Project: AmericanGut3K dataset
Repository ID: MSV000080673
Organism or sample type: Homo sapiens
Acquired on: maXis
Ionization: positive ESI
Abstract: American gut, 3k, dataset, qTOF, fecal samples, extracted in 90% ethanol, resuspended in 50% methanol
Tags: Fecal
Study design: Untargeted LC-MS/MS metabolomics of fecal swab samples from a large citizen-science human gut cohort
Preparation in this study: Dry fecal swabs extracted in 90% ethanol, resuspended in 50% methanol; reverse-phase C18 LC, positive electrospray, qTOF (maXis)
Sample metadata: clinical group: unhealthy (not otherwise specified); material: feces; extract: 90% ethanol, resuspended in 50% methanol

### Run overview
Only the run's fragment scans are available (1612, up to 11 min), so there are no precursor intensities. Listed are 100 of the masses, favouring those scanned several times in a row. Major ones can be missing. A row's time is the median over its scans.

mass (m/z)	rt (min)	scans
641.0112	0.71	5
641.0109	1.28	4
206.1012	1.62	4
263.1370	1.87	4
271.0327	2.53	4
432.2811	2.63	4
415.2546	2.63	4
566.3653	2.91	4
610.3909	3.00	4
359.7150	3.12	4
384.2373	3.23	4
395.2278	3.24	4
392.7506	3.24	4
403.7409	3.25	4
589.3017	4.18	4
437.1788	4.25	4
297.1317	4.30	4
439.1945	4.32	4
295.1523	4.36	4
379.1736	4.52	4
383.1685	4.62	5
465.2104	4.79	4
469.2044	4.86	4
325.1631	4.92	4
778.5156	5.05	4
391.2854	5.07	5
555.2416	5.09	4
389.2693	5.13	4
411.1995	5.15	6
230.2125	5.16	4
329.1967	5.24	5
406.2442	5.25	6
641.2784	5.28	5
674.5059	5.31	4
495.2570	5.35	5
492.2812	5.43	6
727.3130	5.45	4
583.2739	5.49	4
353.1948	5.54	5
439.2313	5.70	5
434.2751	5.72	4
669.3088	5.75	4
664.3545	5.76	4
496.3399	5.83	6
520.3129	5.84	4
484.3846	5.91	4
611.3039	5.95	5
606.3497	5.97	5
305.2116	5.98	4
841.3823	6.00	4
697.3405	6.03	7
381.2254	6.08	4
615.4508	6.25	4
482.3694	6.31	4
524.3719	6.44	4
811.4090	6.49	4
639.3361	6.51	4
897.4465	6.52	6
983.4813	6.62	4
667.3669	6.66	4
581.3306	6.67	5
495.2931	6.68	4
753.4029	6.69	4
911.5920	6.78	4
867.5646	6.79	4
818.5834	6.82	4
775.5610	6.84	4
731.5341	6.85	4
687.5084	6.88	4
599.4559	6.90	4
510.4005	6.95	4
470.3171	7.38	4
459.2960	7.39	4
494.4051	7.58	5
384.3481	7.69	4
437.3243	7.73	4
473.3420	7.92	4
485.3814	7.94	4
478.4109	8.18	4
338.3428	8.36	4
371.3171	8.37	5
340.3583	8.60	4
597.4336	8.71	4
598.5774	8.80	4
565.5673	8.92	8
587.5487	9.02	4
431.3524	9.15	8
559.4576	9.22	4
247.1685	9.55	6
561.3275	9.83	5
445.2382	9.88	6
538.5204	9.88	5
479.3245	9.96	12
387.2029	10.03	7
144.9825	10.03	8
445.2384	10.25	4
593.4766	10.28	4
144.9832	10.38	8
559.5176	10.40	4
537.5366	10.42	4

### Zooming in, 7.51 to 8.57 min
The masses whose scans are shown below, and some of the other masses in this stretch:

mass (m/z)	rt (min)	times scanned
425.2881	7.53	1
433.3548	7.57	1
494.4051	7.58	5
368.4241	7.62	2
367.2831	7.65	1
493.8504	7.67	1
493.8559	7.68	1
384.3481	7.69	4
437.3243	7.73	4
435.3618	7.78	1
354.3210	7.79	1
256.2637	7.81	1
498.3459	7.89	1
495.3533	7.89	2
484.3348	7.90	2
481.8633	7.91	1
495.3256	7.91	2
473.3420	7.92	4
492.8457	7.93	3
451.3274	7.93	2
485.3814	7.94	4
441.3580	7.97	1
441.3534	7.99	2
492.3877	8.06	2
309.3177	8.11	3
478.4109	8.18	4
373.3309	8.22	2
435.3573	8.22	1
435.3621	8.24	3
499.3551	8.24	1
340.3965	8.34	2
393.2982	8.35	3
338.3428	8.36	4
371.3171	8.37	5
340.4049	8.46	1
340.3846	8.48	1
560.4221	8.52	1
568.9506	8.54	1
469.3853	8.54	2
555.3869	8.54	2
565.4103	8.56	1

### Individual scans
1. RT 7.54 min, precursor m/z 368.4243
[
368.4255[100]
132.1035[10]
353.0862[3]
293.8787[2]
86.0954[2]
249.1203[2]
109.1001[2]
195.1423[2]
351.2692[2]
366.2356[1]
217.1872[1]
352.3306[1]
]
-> Best ion formula, uncertain: C25H54N+.

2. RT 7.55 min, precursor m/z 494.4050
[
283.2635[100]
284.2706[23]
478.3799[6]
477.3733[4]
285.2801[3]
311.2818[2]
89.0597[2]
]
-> Ion formula C26H56NO7+; adduct and structure open. Much of the strong signal is not assigned to this ion.

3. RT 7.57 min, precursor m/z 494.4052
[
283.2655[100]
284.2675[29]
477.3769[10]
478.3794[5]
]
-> Ion formula C26H56NO7+; adduct and structure open. Much of the strong signal is not assigned to this ion.

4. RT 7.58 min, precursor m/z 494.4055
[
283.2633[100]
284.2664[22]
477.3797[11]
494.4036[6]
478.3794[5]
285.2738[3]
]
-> Ion formula C26H56NO7+; adduct and structure open. Much of the strong signal is not assigned to this ion.

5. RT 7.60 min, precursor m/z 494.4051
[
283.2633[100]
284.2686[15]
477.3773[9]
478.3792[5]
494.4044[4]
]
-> Ion formula C26H56NO7+; adduct and structure open. Much of the strong signal is not assigned to this ion.

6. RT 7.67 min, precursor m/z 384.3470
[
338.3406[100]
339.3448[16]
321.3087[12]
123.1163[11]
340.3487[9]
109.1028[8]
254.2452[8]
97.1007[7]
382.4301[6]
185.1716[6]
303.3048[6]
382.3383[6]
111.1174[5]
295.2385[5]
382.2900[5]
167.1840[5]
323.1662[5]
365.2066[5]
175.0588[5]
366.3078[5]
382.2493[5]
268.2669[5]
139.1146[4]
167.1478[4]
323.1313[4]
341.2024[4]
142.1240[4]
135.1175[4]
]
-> C23H46NO3+; most likely C23H45NO3 as [M+H]+. No structure assigned.
Peaks:
- m/z 97.1007 C7H13+
- m/z 111.1174 C8H15+
- m/z 123.1163 C9H15+
- m/z 303.3048 C22H39+
- m/z 338.3406 C22H44NO+ (CH2O2 lost)

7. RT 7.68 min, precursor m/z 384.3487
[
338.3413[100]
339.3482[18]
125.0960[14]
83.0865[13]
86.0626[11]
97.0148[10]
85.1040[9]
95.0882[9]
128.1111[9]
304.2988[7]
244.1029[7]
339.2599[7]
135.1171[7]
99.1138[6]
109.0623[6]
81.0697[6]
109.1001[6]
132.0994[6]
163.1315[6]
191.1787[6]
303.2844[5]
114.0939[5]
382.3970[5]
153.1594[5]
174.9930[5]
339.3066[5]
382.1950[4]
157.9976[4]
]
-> Best ion formula, uncertain: C23H46NO3+.
Peaks:
- m/z 81.0697 C6H9+
- m/z 109.1001 C8H13+
- m/z 125.0960 C8H13O+
- m/z 135.1171 C10H15+
- m/z 163.1315 C8H19O3+
- m/z 191.1787 C14H23+
- m/z 304.2988 C21H38N+
- m/z 338.3413 C22H44NO+ (CH2O2 lost)

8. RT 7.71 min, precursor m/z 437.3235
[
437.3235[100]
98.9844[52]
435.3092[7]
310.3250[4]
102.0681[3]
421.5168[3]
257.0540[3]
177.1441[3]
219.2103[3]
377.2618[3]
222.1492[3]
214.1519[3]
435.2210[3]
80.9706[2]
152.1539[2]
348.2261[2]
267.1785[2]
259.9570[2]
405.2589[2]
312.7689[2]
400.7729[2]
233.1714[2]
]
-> Best ion formula, uncertain: C24H46NaO5+. Another ion of the same compound would help confirm this.
Peaks:
- m/z 219.2103 C16H27+
- m/z 437.3235 C24H46NaO5+ precursor

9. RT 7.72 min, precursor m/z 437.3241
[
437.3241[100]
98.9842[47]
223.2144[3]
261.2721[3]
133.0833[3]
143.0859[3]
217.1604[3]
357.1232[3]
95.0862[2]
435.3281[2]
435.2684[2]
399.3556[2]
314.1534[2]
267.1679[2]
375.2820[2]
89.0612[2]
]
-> Best ion formula, uncertain: C24H46NaO5+. Another ion of the same compound would help confirm this.
Peaks:
- m/z 95.0862 C7H11+
- m/z 143.0859 C11H11+
- m/z 437.3241 C24H46NaO5+ precursor

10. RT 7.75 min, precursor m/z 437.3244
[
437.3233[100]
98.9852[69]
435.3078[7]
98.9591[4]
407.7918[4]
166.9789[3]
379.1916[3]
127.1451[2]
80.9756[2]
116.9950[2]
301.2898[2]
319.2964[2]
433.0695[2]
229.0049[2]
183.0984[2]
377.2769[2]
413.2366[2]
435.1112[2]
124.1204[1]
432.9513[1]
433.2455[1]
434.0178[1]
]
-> Best ion formula, uncertain: C24H46NaO5+. Another ion of the same compound would help confirm this.

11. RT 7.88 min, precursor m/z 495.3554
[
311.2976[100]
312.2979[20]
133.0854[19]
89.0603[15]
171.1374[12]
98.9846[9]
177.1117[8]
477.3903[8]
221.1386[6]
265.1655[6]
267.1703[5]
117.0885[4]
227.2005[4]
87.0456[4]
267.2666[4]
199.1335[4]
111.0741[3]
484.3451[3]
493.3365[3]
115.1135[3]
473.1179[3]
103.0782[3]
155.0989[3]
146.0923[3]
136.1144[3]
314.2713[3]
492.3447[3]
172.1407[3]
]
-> Best ion formula, uncertain: C24H52N2O6P+. This scan alone may not settle the call.

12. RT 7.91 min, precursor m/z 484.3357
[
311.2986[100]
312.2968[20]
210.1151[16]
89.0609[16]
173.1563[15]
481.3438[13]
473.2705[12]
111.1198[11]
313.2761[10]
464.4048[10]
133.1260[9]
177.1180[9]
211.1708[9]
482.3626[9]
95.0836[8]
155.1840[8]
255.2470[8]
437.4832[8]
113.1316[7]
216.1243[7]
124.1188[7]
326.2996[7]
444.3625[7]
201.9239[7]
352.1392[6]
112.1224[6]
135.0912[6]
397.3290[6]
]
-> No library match. Formula: undetermined. Fragments with one fitting formula: 135.0912 C8H11N2+, 113.1316 C8H17+.

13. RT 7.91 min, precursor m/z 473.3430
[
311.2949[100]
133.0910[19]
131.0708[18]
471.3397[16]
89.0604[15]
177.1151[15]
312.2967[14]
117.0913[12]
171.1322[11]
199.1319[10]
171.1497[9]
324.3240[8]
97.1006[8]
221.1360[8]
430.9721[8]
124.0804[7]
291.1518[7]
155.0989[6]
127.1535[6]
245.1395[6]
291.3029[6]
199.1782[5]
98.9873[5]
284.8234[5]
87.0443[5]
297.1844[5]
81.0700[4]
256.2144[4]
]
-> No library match. Formula: undetermined. Fragments with one fitting formula: 171.1497 C9H19N2O+, 131.0708 C6H11O3+, 117.0913 C6H13O2+, 97.1006 C7H13+, 89.0604 C4H9O2+. Commonly read as 89.0604 (polyethylene glycol unit), though other structures fit.

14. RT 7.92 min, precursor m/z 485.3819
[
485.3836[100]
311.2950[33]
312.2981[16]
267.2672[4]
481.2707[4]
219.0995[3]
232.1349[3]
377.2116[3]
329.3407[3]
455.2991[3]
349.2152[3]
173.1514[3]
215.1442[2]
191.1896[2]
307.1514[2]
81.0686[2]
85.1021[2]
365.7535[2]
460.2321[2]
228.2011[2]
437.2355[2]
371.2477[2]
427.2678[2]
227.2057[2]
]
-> Best ion formula, uncertain: C28H53O6+. This scan alone may not settle the call.
Structure candidates for C28H52O6 [M+H]+, most likely first:
- C=C(C)C(=O)OCCOCCOCCOC(=O)CCCCCCCCCCCCCCCCC 20%
- not listed 80%
Peaks:
- m/z 267.2672 C18H35O+
- m/z 311.2950 C20H39O2+ (C8H14O4 lost)
- m/z 329.3407 C21H45O2+ (C7H8O4 lost)
- m/z 485.3836 C28H53O6+ precursor

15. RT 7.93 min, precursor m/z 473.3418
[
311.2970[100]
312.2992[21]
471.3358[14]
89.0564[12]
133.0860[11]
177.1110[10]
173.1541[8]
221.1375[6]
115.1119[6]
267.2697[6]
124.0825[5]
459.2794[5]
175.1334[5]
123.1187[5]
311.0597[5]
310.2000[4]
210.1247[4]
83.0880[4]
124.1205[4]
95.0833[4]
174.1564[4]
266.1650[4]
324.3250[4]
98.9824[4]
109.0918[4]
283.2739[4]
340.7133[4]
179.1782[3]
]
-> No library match. Formula: undetermined. Fragments with one fitting formula: 173.1541 C10H21O2+, 115.1119 C7H15O+.

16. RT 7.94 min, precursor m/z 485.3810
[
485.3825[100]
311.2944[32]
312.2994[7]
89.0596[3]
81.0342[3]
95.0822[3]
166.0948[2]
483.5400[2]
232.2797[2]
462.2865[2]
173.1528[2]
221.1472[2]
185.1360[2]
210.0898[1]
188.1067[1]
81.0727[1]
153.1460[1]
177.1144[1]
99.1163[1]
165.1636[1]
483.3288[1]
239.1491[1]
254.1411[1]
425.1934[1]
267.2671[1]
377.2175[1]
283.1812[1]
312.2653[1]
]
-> Best ion formula, uncertain: C28H53O6+. This scan alone may not settle the call.
Structure candidates for C28H52O6 [M+H]+, most likely first:
- C=C(C)C(=O)OCCOCCOCCOC(=O)CCCCCCCCCCCCCCCCC 20%
- not listed 80%
Peaks:
- m/z 81.0342 C5H5O+
- m/z 99.1163 C7H15+
- m/z 165.1636 C12H21+
- m/z 173.1528 C10H21O2+
- m/z 311.2944 C20H39O2+ (C8H14O4 lost)
- m/z 485.3825 C28H53O6+ precursor

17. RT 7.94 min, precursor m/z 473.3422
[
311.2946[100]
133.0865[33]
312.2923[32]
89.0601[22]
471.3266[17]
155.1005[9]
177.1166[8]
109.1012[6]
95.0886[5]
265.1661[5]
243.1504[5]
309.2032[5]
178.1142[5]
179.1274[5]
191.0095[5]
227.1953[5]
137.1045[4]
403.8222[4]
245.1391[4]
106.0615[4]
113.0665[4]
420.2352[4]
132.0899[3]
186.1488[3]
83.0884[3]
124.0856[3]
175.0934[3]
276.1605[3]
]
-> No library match. Formula: undetermined. Fragments with one fitting formula: 109.1012 C8H13+, 89.0601 C4H9O2+. Commonly read as 89.0601 (polyethylene glycol unit), though other structures fit.

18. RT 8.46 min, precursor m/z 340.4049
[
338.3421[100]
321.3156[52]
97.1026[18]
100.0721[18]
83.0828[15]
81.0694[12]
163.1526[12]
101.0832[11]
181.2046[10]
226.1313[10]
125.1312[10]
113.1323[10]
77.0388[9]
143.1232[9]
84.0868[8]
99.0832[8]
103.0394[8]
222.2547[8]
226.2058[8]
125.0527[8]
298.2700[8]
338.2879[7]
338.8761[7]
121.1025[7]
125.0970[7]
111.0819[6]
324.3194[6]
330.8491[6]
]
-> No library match. Formula: undetermined. Fragments with one fitting formula: 113.1323 C8H17+, 103.0394 C4H7O3+, 81.0694 C6H9+, 77.0388 C6H5+.

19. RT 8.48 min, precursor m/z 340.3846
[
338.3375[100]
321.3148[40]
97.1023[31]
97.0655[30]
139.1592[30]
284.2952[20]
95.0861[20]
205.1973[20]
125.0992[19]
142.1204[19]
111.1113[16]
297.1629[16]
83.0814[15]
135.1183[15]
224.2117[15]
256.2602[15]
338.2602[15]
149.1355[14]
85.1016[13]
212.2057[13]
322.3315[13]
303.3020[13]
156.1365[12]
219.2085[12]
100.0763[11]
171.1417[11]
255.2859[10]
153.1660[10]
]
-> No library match. Formula: undetermined. Fragments with one fitting formula: 100.0763 C5H10NO+, 97.0655 C6H9O+, 95.0861 C7H11+, 85.1016 C6H13+.

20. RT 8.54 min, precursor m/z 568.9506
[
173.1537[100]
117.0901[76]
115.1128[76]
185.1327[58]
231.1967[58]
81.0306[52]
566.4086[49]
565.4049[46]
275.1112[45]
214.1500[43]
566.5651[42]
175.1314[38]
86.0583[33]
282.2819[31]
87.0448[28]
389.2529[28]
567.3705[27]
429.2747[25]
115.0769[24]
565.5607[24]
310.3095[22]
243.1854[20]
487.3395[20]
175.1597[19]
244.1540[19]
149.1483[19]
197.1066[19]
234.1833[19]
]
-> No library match. Formula: undetermined. Fragments with one fitting formula: 173.1537 C10H21O2+, 87.0448 C4H7O2+.

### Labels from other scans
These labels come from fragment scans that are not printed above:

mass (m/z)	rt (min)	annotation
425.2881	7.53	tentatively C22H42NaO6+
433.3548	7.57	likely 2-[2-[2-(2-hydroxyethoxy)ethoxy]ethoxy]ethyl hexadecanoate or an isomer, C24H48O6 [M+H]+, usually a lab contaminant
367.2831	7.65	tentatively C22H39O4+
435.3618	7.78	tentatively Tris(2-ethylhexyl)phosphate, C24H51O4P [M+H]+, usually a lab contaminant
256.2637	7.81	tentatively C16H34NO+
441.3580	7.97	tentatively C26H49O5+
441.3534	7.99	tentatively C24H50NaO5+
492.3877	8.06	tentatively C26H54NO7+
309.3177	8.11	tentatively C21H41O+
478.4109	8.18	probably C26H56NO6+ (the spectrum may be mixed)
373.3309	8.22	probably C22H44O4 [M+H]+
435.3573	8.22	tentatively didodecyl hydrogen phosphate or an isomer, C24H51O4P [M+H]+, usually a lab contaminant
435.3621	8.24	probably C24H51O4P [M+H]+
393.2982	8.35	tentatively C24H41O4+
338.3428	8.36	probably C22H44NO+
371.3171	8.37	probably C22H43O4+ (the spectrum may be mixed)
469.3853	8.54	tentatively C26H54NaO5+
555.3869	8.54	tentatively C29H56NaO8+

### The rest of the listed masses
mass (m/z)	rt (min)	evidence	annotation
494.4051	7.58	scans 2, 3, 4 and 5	probably C26H56NO7+ (the spectrum may be mixed)
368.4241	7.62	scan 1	tentatively C25H54N+
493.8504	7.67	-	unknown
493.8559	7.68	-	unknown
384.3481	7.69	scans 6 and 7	probably C23H45NO3 [M+H]+
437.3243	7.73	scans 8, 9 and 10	tentatively C24H46NaO5+
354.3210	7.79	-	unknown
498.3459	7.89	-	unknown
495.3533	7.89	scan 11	tentatively C24H52N2O6P+
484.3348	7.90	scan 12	unknown
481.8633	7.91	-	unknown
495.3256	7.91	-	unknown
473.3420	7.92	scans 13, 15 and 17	unknown
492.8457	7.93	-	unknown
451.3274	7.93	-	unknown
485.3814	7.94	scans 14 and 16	tentatively C28H53O6+
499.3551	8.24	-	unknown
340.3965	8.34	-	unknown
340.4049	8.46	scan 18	unknown
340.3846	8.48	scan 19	unknown
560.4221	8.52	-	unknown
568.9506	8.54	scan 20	unknown
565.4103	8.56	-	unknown